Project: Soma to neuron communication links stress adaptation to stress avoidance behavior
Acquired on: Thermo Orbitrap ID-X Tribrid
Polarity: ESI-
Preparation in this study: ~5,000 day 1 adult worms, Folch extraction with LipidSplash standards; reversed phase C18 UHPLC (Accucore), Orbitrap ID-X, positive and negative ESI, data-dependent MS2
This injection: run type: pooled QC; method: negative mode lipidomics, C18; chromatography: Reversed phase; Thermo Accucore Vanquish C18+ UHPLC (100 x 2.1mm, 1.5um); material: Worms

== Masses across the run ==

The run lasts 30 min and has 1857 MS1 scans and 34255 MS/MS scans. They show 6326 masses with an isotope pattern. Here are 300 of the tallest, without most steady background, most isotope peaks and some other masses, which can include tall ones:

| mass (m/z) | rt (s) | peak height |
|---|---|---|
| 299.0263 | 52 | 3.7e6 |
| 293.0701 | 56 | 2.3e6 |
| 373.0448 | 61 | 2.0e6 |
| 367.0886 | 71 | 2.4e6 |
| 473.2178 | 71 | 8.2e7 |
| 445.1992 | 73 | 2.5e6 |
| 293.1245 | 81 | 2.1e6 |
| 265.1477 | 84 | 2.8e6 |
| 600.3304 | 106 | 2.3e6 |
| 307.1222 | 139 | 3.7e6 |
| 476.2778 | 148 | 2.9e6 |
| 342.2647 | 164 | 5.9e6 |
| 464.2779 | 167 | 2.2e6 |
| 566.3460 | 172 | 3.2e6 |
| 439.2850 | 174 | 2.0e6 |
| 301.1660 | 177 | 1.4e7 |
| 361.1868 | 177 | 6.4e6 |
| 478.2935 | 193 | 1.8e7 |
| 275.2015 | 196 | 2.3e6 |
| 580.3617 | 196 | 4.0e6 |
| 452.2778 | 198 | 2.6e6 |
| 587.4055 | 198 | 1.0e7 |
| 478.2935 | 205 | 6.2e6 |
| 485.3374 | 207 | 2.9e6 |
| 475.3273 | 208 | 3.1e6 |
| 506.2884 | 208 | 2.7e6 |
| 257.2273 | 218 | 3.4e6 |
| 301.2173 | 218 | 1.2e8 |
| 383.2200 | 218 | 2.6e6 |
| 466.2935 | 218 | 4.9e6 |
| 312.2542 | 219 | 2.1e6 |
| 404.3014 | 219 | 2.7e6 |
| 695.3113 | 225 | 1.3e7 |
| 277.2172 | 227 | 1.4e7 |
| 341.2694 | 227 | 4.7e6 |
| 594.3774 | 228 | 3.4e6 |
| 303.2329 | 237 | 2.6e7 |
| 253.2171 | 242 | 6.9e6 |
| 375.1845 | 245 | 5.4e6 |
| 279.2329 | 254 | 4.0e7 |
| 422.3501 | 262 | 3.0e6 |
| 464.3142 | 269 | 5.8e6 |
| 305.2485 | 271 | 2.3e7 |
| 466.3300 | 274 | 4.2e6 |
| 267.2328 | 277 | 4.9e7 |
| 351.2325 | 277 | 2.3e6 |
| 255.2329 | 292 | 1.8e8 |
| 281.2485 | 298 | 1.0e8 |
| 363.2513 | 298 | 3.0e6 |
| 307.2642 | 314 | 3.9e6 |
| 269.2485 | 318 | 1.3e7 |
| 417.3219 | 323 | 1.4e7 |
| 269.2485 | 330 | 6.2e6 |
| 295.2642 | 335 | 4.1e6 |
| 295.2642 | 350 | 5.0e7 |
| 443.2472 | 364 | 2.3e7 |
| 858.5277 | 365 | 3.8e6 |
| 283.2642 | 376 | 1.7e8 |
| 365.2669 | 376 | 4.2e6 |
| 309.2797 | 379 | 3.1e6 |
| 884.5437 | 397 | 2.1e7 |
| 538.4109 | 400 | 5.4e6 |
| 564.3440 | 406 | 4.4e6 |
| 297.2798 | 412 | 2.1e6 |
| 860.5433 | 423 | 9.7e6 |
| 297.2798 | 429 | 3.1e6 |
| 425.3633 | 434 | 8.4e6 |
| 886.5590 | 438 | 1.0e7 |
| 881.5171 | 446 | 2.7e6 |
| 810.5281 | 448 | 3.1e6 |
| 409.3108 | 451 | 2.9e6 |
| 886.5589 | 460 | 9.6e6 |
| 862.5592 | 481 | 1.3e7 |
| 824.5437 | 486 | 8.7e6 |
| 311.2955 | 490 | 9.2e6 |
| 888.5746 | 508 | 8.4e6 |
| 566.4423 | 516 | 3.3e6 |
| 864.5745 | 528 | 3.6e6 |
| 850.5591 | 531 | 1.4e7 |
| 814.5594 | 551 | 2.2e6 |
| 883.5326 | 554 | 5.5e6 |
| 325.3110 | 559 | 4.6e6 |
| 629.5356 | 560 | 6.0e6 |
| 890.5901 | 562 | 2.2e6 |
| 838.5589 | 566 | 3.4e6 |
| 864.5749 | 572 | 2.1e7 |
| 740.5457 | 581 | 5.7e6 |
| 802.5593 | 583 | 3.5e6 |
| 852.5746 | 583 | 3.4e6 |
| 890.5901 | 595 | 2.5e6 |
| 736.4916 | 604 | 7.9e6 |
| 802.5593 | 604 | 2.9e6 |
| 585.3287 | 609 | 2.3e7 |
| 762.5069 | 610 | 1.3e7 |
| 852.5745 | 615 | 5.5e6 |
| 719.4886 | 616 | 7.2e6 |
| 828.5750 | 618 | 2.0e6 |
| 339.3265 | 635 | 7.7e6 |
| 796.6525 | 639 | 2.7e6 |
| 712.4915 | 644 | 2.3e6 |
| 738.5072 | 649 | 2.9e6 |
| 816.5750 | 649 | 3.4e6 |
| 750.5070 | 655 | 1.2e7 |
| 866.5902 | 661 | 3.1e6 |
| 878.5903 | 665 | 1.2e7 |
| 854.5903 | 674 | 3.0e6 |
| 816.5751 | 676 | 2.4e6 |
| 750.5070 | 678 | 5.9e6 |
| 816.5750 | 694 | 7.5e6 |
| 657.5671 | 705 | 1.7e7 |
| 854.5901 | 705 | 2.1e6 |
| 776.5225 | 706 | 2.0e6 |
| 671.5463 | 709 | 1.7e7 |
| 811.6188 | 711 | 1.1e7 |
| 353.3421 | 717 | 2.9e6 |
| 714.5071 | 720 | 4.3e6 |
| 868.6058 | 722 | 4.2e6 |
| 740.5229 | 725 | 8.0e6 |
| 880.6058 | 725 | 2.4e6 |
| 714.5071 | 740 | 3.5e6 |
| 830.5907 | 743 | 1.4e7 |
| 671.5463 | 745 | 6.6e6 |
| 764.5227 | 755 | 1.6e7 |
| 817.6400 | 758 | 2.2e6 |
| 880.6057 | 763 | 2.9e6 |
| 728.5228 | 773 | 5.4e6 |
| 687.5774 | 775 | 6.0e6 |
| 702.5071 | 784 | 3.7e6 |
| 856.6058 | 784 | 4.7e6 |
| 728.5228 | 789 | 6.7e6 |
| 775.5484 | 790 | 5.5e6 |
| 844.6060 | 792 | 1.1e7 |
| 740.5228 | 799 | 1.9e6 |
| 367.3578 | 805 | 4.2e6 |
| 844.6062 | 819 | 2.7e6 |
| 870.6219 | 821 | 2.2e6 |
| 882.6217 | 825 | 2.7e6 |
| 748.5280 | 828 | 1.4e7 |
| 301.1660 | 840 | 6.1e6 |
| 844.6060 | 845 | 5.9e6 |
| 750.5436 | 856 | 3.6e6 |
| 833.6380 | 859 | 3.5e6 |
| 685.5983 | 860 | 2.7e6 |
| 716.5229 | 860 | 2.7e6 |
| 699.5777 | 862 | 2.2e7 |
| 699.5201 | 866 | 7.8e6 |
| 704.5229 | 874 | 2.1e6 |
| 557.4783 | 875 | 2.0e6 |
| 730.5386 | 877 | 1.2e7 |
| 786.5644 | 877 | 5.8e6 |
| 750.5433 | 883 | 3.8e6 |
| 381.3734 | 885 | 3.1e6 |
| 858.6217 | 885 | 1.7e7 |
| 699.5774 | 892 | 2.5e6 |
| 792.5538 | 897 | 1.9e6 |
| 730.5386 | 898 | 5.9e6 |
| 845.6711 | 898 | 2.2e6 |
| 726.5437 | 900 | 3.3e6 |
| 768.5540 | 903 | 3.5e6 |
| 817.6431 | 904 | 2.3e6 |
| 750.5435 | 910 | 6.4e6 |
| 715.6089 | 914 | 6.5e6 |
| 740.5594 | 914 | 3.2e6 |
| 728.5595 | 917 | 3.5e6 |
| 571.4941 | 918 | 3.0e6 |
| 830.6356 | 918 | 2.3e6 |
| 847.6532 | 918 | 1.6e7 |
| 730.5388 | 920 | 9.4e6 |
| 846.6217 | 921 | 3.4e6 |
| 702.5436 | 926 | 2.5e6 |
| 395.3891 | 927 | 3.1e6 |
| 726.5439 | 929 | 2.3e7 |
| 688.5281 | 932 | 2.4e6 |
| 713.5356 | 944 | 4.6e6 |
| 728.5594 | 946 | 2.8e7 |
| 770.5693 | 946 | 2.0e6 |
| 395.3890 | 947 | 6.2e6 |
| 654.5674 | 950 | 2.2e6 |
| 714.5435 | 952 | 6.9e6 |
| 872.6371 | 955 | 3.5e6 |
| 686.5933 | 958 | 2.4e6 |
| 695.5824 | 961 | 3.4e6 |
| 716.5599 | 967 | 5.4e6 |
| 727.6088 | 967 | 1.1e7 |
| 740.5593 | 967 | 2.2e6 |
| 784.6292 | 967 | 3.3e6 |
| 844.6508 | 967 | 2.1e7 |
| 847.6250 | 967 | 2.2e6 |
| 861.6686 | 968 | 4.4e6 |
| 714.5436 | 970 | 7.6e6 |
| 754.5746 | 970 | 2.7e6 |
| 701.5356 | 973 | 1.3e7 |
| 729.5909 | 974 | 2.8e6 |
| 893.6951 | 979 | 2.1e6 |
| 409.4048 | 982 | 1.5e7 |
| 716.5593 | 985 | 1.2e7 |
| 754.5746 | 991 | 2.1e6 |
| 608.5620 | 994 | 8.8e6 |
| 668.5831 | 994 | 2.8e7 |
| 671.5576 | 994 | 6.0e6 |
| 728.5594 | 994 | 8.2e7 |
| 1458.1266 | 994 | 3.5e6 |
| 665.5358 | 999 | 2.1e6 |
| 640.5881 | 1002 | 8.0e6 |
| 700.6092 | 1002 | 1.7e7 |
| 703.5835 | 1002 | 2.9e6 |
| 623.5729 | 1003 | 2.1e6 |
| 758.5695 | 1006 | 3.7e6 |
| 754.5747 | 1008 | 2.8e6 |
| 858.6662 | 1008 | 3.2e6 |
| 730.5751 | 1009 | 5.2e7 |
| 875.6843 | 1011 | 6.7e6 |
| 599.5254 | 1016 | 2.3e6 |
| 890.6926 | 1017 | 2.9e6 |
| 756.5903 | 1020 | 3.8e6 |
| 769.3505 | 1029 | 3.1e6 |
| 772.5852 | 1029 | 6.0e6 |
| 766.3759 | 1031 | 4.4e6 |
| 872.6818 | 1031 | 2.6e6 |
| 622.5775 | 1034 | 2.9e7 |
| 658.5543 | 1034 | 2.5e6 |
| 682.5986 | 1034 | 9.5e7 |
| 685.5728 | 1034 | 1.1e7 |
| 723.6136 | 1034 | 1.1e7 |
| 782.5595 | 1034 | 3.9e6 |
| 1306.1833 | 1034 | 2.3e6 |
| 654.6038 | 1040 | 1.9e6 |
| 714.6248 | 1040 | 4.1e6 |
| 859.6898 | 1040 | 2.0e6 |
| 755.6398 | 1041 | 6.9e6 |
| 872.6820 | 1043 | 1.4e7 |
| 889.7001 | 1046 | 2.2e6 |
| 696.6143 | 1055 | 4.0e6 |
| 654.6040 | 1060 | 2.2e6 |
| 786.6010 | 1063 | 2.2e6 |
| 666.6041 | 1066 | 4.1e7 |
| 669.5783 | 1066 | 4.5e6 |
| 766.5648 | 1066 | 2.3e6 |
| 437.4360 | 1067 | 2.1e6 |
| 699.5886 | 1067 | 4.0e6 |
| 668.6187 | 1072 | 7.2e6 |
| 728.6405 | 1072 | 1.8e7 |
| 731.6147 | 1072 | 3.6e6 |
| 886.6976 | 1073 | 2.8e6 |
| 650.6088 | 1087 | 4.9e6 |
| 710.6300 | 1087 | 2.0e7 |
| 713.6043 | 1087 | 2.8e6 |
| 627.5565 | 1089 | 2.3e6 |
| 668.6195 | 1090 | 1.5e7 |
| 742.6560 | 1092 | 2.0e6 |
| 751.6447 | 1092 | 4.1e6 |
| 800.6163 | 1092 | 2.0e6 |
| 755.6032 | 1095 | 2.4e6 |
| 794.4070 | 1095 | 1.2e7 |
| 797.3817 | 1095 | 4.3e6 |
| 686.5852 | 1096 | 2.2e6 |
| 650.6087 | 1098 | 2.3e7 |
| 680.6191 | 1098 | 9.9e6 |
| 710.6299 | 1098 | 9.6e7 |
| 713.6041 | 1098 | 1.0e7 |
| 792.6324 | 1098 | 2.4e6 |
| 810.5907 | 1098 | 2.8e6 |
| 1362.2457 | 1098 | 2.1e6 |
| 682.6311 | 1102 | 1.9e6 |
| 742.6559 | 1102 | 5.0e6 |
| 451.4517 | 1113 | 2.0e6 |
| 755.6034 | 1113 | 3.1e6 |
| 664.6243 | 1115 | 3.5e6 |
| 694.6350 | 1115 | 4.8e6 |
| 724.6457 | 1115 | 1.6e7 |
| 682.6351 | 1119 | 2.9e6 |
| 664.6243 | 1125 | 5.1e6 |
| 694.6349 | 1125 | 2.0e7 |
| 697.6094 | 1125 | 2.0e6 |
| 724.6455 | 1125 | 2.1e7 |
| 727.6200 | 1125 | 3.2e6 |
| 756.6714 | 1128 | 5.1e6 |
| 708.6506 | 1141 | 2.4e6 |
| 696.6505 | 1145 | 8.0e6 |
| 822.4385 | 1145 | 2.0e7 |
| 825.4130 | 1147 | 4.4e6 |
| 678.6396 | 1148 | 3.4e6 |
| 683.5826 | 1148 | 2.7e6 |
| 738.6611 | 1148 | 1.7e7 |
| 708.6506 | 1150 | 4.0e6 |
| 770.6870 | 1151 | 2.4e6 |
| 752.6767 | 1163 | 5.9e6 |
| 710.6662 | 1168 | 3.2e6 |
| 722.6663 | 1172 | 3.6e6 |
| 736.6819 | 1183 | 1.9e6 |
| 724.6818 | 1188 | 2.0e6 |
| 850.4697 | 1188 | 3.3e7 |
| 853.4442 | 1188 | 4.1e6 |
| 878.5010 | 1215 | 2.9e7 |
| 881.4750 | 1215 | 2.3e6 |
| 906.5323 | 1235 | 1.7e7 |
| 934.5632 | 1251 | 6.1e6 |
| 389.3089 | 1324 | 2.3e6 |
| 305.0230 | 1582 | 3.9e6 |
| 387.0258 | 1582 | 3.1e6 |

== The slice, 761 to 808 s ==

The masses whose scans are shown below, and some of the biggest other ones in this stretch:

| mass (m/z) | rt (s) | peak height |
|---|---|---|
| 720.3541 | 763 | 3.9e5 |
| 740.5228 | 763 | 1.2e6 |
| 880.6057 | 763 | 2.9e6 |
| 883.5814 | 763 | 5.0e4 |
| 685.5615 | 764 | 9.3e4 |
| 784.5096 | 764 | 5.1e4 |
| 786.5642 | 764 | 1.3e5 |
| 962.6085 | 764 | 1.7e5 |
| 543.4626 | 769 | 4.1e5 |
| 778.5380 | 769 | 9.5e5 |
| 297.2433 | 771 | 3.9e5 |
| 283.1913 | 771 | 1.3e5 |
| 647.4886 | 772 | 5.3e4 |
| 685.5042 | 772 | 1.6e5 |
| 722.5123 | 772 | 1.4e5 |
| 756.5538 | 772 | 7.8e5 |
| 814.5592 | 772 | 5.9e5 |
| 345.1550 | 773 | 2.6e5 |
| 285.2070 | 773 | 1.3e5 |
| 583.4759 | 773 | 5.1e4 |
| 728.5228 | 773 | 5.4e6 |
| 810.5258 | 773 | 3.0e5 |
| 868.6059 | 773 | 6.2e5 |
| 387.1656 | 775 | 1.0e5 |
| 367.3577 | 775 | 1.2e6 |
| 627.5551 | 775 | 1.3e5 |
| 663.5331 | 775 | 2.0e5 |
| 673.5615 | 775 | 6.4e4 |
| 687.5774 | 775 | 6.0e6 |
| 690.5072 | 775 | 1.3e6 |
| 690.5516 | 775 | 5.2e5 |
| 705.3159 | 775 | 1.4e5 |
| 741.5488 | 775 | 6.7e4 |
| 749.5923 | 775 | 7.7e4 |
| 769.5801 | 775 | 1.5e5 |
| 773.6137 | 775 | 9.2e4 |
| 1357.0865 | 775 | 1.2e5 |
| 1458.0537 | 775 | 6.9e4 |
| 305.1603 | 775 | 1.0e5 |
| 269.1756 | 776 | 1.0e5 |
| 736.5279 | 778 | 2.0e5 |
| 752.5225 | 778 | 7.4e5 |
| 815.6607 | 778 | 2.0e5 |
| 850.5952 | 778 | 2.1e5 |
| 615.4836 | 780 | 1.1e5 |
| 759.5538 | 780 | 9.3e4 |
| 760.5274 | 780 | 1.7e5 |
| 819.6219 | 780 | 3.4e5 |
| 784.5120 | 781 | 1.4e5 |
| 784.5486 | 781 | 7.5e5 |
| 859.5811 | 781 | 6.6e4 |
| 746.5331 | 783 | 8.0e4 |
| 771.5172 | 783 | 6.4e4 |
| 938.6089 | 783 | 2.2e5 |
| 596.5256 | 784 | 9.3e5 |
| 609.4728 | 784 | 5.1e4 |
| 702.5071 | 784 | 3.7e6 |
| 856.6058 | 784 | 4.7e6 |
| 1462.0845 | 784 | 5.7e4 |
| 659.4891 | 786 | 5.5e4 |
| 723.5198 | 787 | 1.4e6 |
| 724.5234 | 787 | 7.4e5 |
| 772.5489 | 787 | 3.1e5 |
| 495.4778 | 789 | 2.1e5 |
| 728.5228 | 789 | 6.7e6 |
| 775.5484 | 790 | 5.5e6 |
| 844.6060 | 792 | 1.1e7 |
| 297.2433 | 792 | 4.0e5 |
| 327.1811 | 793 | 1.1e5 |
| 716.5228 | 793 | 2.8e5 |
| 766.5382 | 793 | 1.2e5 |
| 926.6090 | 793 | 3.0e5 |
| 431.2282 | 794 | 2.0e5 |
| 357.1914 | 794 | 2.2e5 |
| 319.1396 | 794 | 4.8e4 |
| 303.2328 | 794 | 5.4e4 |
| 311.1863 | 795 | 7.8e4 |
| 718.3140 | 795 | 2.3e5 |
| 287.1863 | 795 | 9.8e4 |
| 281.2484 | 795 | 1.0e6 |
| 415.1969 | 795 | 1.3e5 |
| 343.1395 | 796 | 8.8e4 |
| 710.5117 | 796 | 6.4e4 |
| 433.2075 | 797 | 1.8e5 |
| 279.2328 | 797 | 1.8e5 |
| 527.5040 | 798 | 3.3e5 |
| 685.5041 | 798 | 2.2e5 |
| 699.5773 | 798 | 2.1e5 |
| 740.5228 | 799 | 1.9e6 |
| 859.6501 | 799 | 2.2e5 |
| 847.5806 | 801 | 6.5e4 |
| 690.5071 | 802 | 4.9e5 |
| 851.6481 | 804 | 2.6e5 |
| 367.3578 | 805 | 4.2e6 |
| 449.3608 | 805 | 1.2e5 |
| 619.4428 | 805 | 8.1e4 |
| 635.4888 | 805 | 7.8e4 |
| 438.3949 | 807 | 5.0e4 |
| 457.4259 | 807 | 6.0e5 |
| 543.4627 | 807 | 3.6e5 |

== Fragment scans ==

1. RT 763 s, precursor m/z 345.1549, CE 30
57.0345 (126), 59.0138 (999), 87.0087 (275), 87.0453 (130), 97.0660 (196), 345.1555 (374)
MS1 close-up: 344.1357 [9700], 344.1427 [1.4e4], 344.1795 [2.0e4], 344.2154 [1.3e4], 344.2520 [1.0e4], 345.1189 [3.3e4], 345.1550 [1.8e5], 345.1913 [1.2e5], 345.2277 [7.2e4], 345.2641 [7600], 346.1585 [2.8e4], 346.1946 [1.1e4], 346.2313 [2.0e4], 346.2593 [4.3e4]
Tentative composition C16H25O8-. The spectrum may be mixed.
Fragment ions: 345.1555 C16H25O8- (precursor); 97.0660 C6H9O-; 87.0453 C4H7O2-; 87.0087 C3H3O3-; 59.0138 C2H3O2-; 57.0345 C3H5O-

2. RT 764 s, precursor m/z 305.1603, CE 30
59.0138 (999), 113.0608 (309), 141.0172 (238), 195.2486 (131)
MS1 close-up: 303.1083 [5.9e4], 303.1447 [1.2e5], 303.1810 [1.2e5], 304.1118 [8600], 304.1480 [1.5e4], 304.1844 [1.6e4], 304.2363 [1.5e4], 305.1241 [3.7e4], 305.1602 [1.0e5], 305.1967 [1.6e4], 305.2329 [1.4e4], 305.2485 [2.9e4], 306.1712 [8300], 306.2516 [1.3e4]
The ion is C14H25O7-. This scan alone may not settle the call.
Fragment ions: 113.0608 C6H9O2-; 59.0138 C2H3O2-

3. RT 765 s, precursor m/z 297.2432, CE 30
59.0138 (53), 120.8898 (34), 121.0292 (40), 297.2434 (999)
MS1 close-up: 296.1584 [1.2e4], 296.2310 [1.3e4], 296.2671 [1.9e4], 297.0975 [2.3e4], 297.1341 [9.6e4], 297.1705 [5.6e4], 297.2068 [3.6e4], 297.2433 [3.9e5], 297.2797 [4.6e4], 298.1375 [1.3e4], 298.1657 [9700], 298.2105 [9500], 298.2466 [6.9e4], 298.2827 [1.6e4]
The ion is C18H33O3-.

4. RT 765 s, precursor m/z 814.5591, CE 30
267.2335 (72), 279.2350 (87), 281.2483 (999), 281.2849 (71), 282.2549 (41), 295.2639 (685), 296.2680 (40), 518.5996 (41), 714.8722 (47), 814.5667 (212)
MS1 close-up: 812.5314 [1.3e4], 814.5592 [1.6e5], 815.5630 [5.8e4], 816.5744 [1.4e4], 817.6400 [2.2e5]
A weak lead: PS 38:2, C44H82NO10P, [M-H]-.
Fragment ions: 814.5667 C44H81NO10P- (precursor); 295.2639 C19H35O2-; 281.2849 C19H37O-; 281.2483 C18H33O2-; 267.2335 C17H31O2-

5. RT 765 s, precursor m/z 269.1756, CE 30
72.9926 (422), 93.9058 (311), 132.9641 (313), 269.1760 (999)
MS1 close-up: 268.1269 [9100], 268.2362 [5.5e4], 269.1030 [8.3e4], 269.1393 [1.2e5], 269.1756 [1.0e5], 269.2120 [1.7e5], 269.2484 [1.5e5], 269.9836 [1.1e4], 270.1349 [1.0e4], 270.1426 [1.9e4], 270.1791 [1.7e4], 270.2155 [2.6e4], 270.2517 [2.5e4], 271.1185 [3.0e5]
The ion is C15H25O4-. The spectrum may be mixed.

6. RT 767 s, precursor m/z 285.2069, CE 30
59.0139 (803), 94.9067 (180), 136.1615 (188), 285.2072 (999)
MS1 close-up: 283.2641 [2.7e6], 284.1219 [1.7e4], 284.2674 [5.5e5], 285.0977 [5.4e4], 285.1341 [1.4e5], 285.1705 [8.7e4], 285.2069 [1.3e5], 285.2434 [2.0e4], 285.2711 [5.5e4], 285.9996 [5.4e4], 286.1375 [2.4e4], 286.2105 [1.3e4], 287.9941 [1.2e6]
The ion is C16H29O4-.
Fragment ions: 285.2072 C16H29O4- (precursor); 59.0139 C2H3O2-

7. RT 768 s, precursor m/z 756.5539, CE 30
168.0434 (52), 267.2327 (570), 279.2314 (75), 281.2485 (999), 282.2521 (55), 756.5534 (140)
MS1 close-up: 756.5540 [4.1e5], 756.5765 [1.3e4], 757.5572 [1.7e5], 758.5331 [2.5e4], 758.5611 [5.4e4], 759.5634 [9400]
Likely formula C42H80NO8P ([M-H]-, ion C42H79NO8P-).
Fragment ions: 756.5534 C42H79NO8P- (precursor); 281.2485 C18H33O2-; 267.2327 C17H31O2-; 168.0434 C4H11NO4P-

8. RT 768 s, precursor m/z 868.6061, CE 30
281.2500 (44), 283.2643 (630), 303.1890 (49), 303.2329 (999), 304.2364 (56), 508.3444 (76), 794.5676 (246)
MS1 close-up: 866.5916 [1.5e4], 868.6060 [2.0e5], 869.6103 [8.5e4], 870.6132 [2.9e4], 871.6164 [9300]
Fragments are those of a phosphatidylcholine. Mass fits PC 18:0_20:4, C46H84NO8P, as [M+CH3COO]-. Double-bond positions are not determined.
Fragment ions: 303.2329 C20H31O2-; 283.2643 C18H35O2-

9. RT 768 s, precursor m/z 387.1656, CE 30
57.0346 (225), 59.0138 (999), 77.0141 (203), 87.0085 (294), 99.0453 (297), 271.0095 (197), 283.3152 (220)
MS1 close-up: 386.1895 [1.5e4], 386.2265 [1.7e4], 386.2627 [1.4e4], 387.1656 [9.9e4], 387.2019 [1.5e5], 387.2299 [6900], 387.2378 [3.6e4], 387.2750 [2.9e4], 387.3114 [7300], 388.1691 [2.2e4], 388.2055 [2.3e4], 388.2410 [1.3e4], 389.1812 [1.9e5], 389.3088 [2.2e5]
The ion is C18H27O9-.
Fragment ions: 99.0453 C5H7O2-; 87.0085 C3H3O3-; 59.0138 C2H3O2-; 57.0346 C3H5O-

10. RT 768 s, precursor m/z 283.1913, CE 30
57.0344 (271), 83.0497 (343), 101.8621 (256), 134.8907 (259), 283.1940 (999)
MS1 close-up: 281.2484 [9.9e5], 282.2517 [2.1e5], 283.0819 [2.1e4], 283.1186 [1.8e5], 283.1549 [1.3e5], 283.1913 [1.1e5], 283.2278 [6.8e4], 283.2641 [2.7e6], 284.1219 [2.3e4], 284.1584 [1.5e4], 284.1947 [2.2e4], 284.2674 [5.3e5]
The ion is C16H27O4-.
Fragment ions: 283.1940 C16H27O4- (precursor); 83.0497 C5H7O-; 57.0344 C3H5O-
Chance of each structure for C16H28O4 [M-H]-: Koninginin A, CCCCCCC1OC23OC1CCC2C(O)CCC3O, p=0.18; something else, p=0.82

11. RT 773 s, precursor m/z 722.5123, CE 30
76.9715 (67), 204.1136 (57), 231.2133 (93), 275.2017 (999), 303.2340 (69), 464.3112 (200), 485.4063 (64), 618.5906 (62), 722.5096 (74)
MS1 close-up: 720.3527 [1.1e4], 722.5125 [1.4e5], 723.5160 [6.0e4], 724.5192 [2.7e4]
Likely formula C41H74NO7P ([M-H]-, ion C41H73NO7P-).
Fragment ions: 722.5096 C41H73NO7P- (precursor); 275.2017 C18H27O2-

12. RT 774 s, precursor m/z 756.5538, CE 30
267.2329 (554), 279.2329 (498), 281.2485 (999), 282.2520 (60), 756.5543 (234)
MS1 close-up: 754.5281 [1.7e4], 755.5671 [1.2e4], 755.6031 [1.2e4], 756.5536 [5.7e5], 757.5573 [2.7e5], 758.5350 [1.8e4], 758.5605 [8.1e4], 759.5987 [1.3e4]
The ion is C42H79NO8P-.
Fragment ions: 756.5543 C42H79NO8P- (precursor); 281.2485 C18H33O2-; 279.2329 C18H31O2-; 267.2329 C17H31O2-

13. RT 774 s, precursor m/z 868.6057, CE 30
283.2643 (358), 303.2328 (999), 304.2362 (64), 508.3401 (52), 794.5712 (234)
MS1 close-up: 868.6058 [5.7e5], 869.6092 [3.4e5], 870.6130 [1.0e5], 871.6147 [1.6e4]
Level 3: PC 18:0_20:4 | C46H84NO8P | [M+CH3COO]-.
Fragment ions: 794.5712 C45H81NO8P-; 508.3401 C25H51NO7P-; 303.2328 C20H31O2-; 283.2643 C18H35O2-

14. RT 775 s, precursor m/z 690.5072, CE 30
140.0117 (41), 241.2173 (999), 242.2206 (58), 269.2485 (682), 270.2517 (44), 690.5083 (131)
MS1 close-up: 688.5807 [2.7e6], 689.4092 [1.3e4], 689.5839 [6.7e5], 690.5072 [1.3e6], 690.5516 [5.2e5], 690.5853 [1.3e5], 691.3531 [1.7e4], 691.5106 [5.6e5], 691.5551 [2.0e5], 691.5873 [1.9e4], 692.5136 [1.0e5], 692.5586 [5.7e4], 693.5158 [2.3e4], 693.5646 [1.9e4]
Level 3: PE 15:0_17:0 | C37H74NO8P | [M-H]-.
Fragment ions: 690.5083 C37H73NO8P- (precursor); 269.2485 C17H33O2-; 241.2173 C15H29O2-; 140.0117 C2H7NO4P-

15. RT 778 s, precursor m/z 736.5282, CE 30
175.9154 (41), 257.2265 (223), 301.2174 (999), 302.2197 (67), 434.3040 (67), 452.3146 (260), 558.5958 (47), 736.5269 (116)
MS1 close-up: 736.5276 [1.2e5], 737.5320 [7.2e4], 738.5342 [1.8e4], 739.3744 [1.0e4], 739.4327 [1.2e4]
Tentative composition C42H75NO7P-.
Fragment ions: 736.5269 C42H75NO7P- (precursor); 452.3146 C22H47NO6P-; 434.3040 C22H45NO5P-; 301.2174 C20H29O2-; 257.2265 C19H29-

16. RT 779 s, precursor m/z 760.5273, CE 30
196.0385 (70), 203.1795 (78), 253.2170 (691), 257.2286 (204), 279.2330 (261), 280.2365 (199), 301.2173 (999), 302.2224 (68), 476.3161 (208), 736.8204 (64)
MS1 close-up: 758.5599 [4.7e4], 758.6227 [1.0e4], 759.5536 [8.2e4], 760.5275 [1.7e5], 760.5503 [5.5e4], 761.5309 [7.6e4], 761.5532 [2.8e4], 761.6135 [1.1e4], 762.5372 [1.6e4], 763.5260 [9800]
Likely formula C44H76NO7P ([M-H]-, ion C44H75NO7P-). Class: Glycerophospholipids.
Fragment ions: 301.2173 C20H29O2-; 279.2330 C18H31O2-; 253.2170 C16H29O2-; 196.0385 C5H11NO5P-

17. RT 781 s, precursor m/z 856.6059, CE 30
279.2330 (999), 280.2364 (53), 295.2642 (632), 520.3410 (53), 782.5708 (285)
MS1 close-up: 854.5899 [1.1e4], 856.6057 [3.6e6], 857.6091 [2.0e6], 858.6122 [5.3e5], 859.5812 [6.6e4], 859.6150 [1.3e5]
Level 3: PC 18:2_19:1 | C45H84NO8P | [M+CH3COO]-. Chain lengths come from the fragments; sn-positions and double-bond positions are open.
Fragment ions: 782.5708 C44H81NO8P-; 520.3410 C26H51NO7P-; 295.2642 C19H35O2-; 279.2330 C18H31O2-

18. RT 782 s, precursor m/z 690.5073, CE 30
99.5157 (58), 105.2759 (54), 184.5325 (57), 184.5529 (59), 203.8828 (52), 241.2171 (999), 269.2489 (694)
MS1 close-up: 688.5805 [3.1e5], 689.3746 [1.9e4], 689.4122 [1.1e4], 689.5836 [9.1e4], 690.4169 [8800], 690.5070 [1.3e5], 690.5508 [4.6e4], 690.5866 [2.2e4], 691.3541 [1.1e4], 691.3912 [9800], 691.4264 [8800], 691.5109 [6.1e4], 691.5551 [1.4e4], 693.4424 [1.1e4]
Likely formula C37H74NO8P ([M-H]-, ion C37H73NO8P-).
Fragment ions: 269.2489 C17H33O2-; 241.2171 C15H29O2-

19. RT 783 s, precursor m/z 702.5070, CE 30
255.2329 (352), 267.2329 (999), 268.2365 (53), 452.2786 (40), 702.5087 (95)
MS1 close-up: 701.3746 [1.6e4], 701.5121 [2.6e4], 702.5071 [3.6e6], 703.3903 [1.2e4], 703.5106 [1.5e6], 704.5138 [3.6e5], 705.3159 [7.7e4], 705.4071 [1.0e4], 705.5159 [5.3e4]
Level 3: PE 16:0_17:1 | C38H74NO8P | [M-H]-. Chain lengths come from the fragments; sn-positions and double-bond positions are open.
Fragment ions: 702.5087 C38H73NO8P- (precursor); 452.2786 C21H43NO7P-; 267.2329 C17H31O2-; 255.2329 C16H31O2-

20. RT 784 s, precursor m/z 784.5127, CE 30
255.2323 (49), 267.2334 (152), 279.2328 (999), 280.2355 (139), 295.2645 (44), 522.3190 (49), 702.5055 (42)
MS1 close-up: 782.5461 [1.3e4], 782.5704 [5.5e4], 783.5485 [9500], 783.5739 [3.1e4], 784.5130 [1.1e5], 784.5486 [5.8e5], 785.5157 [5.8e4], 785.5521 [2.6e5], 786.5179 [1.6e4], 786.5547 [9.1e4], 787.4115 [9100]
Likely formula C42H76NO10P ([M-H]-, ion C42H75NO10P-).
Fragment ions: 522.3190 C25H49NO8P-; 295.2645 C19H35O2-; 279.2328 C18H31O2-; 267.2334 C17H31O2-; 255.2323 C16H31O2-

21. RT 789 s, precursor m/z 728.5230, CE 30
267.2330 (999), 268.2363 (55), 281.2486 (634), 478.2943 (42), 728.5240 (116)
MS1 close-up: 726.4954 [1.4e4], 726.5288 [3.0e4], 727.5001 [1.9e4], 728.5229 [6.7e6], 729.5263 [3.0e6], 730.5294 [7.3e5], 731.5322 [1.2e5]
Level 3: PE 17:1_18:1 | C40H76NO8P | [M-H]-. Double-bond positions are not determined.
Fragment ions: 728.5240 C40H75NO8P- (precursor); 478.2943 C23H45NO7P-; 281.2486 C18H33O2-; 267.2330 C17H31O2-

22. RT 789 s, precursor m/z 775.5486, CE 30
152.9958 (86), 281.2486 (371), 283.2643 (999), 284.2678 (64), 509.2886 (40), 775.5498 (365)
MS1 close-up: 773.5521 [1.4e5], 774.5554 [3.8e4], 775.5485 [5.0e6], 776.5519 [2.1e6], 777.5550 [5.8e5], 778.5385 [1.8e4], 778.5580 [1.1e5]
Fragments are those of a phosphatidylglycerol (or its isomer BMP). Mass fits PG 18:0_18:1, C42H81O10P, as [M-H]-.
Fragment ions: 775.5498 C42H80O10P- (precursor); 509.2886 C24H46O9P-; 283.2643 C18H35O2-; 281.2486 C18H33O2-; 152.9958 C3H6O5P-

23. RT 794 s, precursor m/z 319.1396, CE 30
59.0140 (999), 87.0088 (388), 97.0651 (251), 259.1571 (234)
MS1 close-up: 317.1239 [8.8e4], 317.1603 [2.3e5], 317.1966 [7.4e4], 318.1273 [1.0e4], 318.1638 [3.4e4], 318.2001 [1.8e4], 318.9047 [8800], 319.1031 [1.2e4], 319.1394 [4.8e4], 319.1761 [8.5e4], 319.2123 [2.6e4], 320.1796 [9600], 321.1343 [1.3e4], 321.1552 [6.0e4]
The ion is C14H23O8-.
Fragment ions: 97.0651 C6H9O-; 87.0088 C3H3O3-; 59.0140 C2H3O2-

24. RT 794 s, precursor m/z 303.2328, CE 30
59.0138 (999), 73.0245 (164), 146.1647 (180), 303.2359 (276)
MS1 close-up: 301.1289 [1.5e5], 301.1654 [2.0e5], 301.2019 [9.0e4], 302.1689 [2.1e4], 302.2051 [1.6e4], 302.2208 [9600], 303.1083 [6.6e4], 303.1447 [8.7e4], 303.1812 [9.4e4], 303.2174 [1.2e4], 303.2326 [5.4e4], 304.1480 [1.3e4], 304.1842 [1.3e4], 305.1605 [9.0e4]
The ion is C20H31O2-. Possibly formed in the source.
Fragment ions: 303.2359 C20H31O2- (precursor); 59.0138 C2H3O2-

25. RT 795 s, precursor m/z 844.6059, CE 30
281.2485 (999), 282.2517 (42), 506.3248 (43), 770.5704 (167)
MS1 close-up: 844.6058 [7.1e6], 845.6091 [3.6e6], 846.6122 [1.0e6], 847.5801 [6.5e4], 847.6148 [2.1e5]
Level 3: PC 18:1_18:1 | C44H84NO8P | [M+CH3COO]-. Chain lengths come from the fragments; sn-positions and double-bond positions are open.
Fragment ions: 770.5704 C43H81NO8P-; 506.3248 C25H49NO7P-; 281.2485 C18H33O2-

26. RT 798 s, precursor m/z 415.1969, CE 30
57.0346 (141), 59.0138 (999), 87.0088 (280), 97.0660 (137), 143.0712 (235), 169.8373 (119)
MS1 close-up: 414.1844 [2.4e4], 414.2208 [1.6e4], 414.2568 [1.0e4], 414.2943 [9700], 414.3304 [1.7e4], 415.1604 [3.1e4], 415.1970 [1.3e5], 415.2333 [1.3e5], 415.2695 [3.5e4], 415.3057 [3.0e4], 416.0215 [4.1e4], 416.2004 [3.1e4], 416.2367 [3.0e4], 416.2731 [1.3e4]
Tentative composition C20H31O9-. The spectrum may be mixed.
Fragment ions: 143.0712 C7H11O3-; 97.0660 C6H9O-; 87.0088 C3H3O3-; 59.0138 C2H3O2-; 57.0346 C3H5O-

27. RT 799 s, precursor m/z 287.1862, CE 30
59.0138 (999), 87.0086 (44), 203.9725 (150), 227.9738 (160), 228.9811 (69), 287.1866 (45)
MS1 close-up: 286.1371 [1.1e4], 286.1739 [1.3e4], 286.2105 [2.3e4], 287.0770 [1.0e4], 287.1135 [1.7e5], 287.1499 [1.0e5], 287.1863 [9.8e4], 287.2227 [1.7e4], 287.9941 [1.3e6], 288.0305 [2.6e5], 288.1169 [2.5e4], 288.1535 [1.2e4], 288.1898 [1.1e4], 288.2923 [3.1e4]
Tentative composition C15H27O5-. This ion alone may not settle the call. The spectrum may be mixed.
Fragment ions: 287.1866 C15H27O5- (precursor); 87.0086 C3H3O3-; 59.0138 C2H3O2-

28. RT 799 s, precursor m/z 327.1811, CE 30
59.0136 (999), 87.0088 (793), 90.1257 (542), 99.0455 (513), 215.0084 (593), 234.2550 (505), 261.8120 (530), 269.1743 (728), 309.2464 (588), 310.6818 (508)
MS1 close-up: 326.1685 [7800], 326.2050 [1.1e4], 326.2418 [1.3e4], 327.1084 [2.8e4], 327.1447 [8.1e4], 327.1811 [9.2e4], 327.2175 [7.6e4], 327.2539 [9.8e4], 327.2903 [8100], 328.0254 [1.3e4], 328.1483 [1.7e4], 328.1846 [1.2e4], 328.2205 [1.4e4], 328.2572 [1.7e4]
The ion is C17H27O6-. This scan alone may not settle the call. The spectrum may be mixed.

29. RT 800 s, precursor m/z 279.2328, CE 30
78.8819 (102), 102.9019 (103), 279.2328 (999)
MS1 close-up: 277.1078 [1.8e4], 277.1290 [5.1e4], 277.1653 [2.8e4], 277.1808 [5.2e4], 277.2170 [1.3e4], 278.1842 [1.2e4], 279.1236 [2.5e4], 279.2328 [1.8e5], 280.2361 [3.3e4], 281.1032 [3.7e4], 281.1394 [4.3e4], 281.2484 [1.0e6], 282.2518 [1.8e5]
Tentative composition C18H31O2-. This scan alone may not settle the call.

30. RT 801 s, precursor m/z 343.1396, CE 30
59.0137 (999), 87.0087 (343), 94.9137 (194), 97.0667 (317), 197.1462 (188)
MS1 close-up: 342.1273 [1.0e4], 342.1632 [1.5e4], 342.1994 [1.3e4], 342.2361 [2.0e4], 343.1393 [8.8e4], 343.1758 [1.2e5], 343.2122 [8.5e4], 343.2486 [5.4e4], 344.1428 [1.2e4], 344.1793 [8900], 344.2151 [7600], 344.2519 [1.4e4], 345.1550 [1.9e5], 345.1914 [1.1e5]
Tentative composition C16H23O8-. The spectrum may be mixed.
Fragment ions: 97.0667 C6H9O-; 87.0087 C3H3O3-; 59.0137 C2H3O2-

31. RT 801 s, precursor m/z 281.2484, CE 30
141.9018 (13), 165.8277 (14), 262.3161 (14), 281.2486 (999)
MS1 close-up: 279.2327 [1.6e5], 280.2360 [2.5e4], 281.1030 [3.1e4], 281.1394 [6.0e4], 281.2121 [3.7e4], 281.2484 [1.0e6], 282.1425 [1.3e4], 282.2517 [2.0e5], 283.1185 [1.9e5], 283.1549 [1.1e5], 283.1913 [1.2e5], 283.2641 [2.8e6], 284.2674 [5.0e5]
Tentative composition C18H33O2-. Possibly formed in the source.

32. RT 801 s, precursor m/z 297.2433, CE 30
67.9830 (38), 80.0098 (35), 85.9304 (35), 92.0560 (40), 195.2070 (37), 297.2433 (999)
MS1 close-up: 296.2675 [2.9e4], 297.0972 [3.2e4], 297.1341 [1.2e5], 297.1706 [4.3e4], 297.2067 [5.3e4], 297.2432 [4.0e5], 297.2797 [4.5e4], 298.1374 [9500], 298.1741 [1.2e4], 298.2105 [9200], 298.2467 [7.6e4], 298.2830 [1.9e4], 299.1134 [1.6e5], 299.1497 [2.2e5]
Tentative composition C18H33O3-. This scan alone may not settle the call.

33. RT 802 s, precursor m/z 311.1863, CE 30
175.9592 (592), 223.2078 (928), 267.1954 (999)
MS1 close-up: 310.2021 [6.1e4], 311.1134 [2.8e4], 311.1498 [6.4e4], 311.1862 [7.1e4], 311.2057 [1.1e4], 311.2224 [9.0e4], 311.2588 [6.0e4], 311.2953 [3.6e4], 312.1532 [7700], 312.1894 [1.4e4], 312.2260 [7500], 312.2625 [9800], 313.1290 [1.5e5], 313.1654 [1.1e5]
The ion is C17H27O5-. This scan alone may not settle the call. The spectrum may be mixed.

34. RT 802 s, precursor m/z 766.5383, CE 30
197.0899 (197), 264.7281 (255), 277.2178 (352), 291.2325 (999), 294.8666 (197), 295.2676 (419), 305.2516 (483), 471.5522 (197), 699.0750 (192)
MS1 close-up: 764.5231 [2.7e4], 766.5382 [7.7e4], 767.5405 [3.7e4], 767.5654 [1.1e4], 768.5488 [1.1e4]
Probably PE 38:4, C43H78NO8P, as [M-H]-.

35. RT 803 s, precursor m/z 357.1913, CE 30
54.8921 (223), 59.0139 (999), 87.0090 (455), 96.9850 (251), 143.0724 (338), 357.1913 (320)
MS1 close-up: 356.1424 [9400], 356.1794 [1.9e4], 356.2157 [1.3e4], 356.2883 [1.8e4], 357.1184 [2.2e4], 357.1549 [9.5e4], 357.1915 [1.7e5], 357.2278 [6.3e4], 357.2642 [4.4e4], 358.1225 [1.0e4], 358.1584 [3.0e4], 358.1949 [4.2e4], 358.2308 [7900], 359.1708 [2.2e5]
Tentative composition C18H29O7-. The spectrum may be mixed.
Fragment ions: 357.1913 C18H29O7- (precursor); 87.0090 C3H3O3-; 59.0139 C2H3O2-

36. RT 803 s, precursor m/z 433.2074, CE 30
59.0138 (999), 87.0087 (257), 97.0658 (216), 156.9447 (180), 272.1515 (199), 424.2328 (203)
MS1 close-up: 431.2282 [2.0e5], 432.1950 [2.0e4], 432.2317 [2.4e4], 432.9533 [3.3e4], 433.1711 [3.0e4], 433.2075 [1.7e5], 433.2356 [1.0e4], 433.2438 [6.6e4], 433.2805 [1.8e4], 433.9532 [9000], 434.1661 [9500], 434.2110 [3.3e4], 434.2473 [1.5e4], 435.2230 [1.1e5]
The ion is C20H33O10-.
Fragment ions: 97.0658 C6H9O-; 87.0087 C3H3O3-; 59.0138 C2H3O2-

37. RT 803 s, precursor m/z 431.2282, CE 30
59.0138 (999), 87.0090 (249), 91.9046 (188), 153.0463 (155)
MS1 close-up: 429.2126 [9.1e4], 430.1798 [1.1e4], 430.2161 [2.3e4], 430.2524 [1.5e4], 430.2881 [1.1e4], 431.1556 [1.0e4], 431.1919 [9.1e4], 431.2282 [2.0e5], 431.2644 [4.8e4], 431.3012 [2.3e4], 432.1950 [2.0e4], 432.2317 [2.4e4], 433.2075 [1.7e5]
Tentative composition C21H35O9-.
Fragment ions: 87.0090 C3H3O3-; 59.0138 C2H3O2-

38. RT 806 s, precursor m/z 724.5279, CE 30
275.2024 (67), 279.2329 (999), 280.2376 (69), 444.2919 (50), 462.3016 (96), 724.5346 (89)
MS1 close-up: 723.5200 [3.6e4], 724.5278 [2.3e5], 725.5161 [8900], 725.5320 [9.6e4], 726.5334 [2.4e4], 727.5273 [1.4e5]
Likely formula C41H76NO7P ([M-H]-, ion C41H75NO7P-).
Fragment ions: 724.5346 C41H75NO7P- (precursor); 279.2329 C18H31O2-; 275.2024 C18H27O2-

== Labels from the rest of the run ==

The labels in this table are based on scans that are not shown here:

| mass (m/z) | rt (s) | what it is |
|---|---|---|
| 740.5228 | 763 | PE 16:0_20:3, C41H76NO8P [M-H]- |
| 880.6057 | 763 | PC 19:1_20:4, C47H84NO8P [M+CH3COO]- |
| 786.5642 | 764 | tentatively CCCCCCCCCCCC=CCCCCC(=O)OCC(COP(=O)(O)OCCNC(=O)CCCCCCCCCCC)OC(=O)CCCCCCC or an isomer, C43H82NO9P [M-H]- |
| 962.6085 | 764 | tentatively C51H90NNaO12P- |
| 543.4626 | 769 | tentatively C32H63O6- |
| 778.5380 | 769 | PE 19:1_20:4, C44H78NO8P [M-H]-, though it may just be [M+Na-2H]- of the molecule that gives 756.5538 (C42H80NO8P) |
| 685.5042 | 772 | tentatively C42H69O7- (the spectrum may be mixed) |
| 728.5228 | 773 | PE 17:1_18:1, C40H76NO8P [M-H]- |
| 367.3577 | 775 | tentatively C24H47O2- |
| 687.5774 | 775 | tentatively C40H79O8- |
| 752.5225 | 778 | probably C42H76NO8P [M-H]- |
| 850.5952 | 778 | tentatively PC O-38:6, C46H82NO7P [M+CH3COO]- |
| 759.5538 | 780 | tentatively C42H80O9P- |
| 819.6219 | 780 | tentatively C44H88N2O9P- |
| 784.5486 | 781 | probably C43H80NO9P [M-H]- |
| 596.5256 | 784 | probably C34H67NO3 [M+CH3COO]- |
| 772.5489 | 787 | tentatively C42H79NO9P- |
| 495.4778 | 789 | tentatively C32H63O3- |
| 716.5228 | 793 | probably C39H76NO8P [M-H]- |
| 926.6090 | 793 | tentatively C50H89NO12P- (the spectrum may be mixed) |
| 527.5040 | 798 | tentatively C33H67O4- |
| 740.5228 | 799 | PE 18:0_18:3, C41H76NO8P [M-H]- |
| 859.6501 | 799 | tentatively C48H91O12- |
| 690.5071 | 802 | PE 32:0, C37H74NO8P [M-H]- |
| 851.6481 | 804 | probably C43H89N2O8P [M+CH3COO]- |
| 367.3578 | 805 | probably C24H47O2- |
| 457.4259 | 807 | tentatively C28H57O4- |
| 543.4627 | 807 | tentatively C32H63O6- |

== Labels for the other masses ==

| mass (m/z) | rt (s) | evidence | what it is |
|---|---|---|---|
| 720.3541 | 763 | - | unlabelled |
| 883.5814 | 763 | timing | probably [M+NO3]- of the molecule that gives 880.6057 (PC 19:1_20:4) |
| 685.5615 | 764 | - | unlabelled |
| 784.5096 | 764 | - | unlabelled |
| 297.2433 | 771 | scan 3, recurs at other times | probably C18H33O3- (perhaps background, or a peak's tail) |
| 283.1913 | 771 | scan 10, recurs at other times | C16H27O4- (perhaps background, or a peak's tail) |
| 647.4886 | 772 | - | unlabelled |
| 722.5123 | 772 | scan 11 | probably C41H74NO7P [M-H]- |
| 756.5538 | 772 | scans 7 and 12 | probably C42H80NO8P [M-H]- |
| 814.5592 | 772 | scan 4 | tentatively PS 38:2, C44H82NO10P [M-H]- |
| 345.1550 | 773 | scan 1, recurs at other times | tentatively C16H25O8- (the spectrum may be mixed) (perhaps background, or a peak's tail) |
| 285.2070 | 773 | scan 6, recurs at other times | C16H29O4- (perhaps background, or a peak's tail) |
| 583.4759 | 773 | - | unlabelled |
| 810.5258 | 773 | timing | probably [M-H+CH3COONa]- of the molecule that gives 728.5228 (PE 17:1_18:1) |
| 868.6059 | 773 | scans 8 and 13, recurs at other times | PC 18:0_20:4, C46H84NO8P [M+CH3COO]- (perhaps background, or a peak's tail) |
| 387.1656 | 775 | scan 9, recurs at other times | C18H27O9- (perhaps background, or a peak's tail) |
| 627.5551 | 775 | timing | probably [M-H]- of the molecule that gives 687.5774 (tentatively C38H76O6) |
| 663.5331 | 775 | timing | probably [M+Cl]- of the molecule that gives 687.5774 (tentatively C38H76O6) |
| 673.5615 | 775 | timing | probably [M+HCOO]- of the molecule that gives 687.5774 (tentatively C38H76O6) |
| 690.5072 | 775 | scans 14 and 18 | PE 15:0_17:0, C37H74NO8P [M-H]- |
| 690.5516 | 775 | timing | probably [M+NO3]- of the molecule that gives 687.5774 (tentatively C38H76O6) |
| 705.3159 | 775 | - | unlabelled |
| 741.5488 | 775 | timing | probably [M+CF3COO]- of the molecule that gives 687.5774 (tentatively C38H76O6) |
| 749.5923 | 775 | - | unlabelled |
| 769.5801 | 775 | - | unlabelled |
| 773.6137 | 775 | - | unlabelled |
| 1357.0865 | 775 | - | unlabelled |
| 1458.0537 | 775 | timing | probably [2M-H]- of the molecule that gives 728.5228 (PE 17:1_18:1) |
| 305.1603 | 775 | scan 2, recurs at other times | probably C14H25O7- (perhaps background, or a peak's tail) |
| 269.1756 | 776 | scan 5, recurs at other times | probably C15H25O4- (the spectrum may be mixed) (perhaps background, or a peak's tail) |
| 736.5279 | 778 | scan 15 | tentatively C42H75NO7P- |
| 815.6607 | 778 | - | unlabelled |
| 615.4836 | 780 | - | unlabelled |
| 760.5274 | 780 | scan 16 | probably C44H76NO7P [M-H]- |
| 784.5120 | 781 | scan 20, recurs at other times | probably C42H76NO10P [M-H]- (perhaps background, or a peak's tail) |
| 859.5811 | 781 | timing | probably [M+NO3]- of the molecule that gives 856.6058 (PC 18:2_19:1) |
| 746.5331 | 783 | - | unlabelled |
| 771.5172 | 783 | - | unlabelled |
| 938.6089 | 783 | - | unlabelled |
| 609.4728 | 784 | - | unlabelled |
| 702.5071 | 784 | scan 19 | PE 16:0_17:1, C38H74NO8P [M-H]- |
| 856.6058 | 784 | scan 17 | PC 18:2_19:1, C45H84NO8P [M+CH3COO]- |
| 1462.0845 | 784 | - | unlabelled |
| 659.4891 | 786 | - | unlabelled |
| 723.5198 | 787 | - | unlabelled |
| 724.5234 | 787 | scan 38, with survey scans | probably an isotope peak of 723.5198, and not the ion that its scan alone suggests |
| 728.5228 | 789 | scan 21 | PE 17:1_18:1, C40H76NO8P [M-H]- |
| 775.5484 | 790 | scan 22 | PG 18:0_18:1 or its isomer BMP, C42H81O10P [M-H]- |
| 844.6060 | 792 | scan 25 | PC 18:1_18:1, C44H84NO8P [M+CH3COO]- |
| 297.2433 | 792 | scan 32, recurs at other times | tentatively C18H33O3- (perhaps background, or a peak's tail) |
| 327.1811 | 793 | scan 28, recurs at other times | probably C17H27O6- (the spectrum may be mixed) (perhaps background, or a peak's tail) |
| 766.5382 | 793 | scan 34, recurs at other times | likely PE 38:4, C43H78NO8P [M-H]- (perhaps background, or a peak's tail) |
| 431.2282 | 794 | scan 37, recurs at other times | tentatively C21H35O9- (perhaps background, or a peak's tail) |
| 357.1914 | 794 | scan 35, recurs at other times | tentatively C18H29O7- (the spectrum may be mixed) (perhaps background, or a peak's tail) |
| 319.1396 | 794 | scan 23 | C14H23O8- |
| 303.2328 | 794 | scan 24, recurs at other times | probably C20H31O2- (perhaps background, or a peak's tail) |
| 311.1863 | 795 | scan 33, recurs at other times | probably C17H27O5- (the spectrum may be mixed) (perhaps background, or a peak's tail) |
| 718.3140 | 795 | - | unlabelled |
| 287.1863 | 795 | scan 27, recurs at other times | tentatively C15H27O5- (the spectrum may be mixed) (perhaps background, or a peak's tail) |
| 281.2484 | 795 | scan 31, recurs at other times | tentatively C18H33O2- (perhaps background, or a peak's tail) |
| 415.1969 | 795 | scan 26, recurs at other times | tentatively C20H31O9- (the spectrum may be mixed) (perhaps background, or a peak's tail) |
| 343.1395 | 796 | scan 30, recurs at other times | tentatively C16H23O8- (the spectrum may be mixed) (perhaps background, or a peak's tail) |
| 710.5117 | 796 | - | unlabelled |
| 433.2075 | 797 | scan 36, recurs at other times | C20H33O10- (perhaps background, or a peak's tail) |
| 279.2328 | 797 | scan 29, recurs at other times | tentatively C18H31O2- (perhaps background, or a peak's tail) |
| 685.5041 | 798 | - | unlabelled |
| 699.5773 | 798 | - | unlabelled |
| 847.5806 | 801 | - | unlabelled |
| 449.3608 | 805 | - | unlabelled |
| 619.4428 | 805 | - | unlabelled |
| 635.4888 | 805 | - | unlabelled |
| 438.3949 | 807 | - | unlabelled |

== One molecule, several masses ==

- At 763 s, 2 masses probably come from one molecule, PC 19:1_20:4 (C47H84NO8P): 880.6057 [M+CH3COO]- and 883.5814 [M+NO3]-.
- At 773 s, 3 masses probably come from one molecule, PE 17:1_18:1 (C40H76NO8P): 728.5228 [M-H]-, 810.5258 [M-H+CH3COONa]- and 1458.0537 [2M-H]-.
- At 775 s, 6 masses probably come from one molecule, C38H76O6: 687.5774 [M+CH3COO]-, 627.5551 [M-H]-, 673.5615 [M+HCOO]-, 663.5331 [M+Cl]-, 690.5516 [M+NO3]- and 741.5488 [M+CF3COO]-.
- At 784 s, 2 masses probably come from one molecule, PC 18:2_19:1 (C45H84NO8P): 856.6058 [M+CH3COO]- and 859.5811 [M+NO3]-.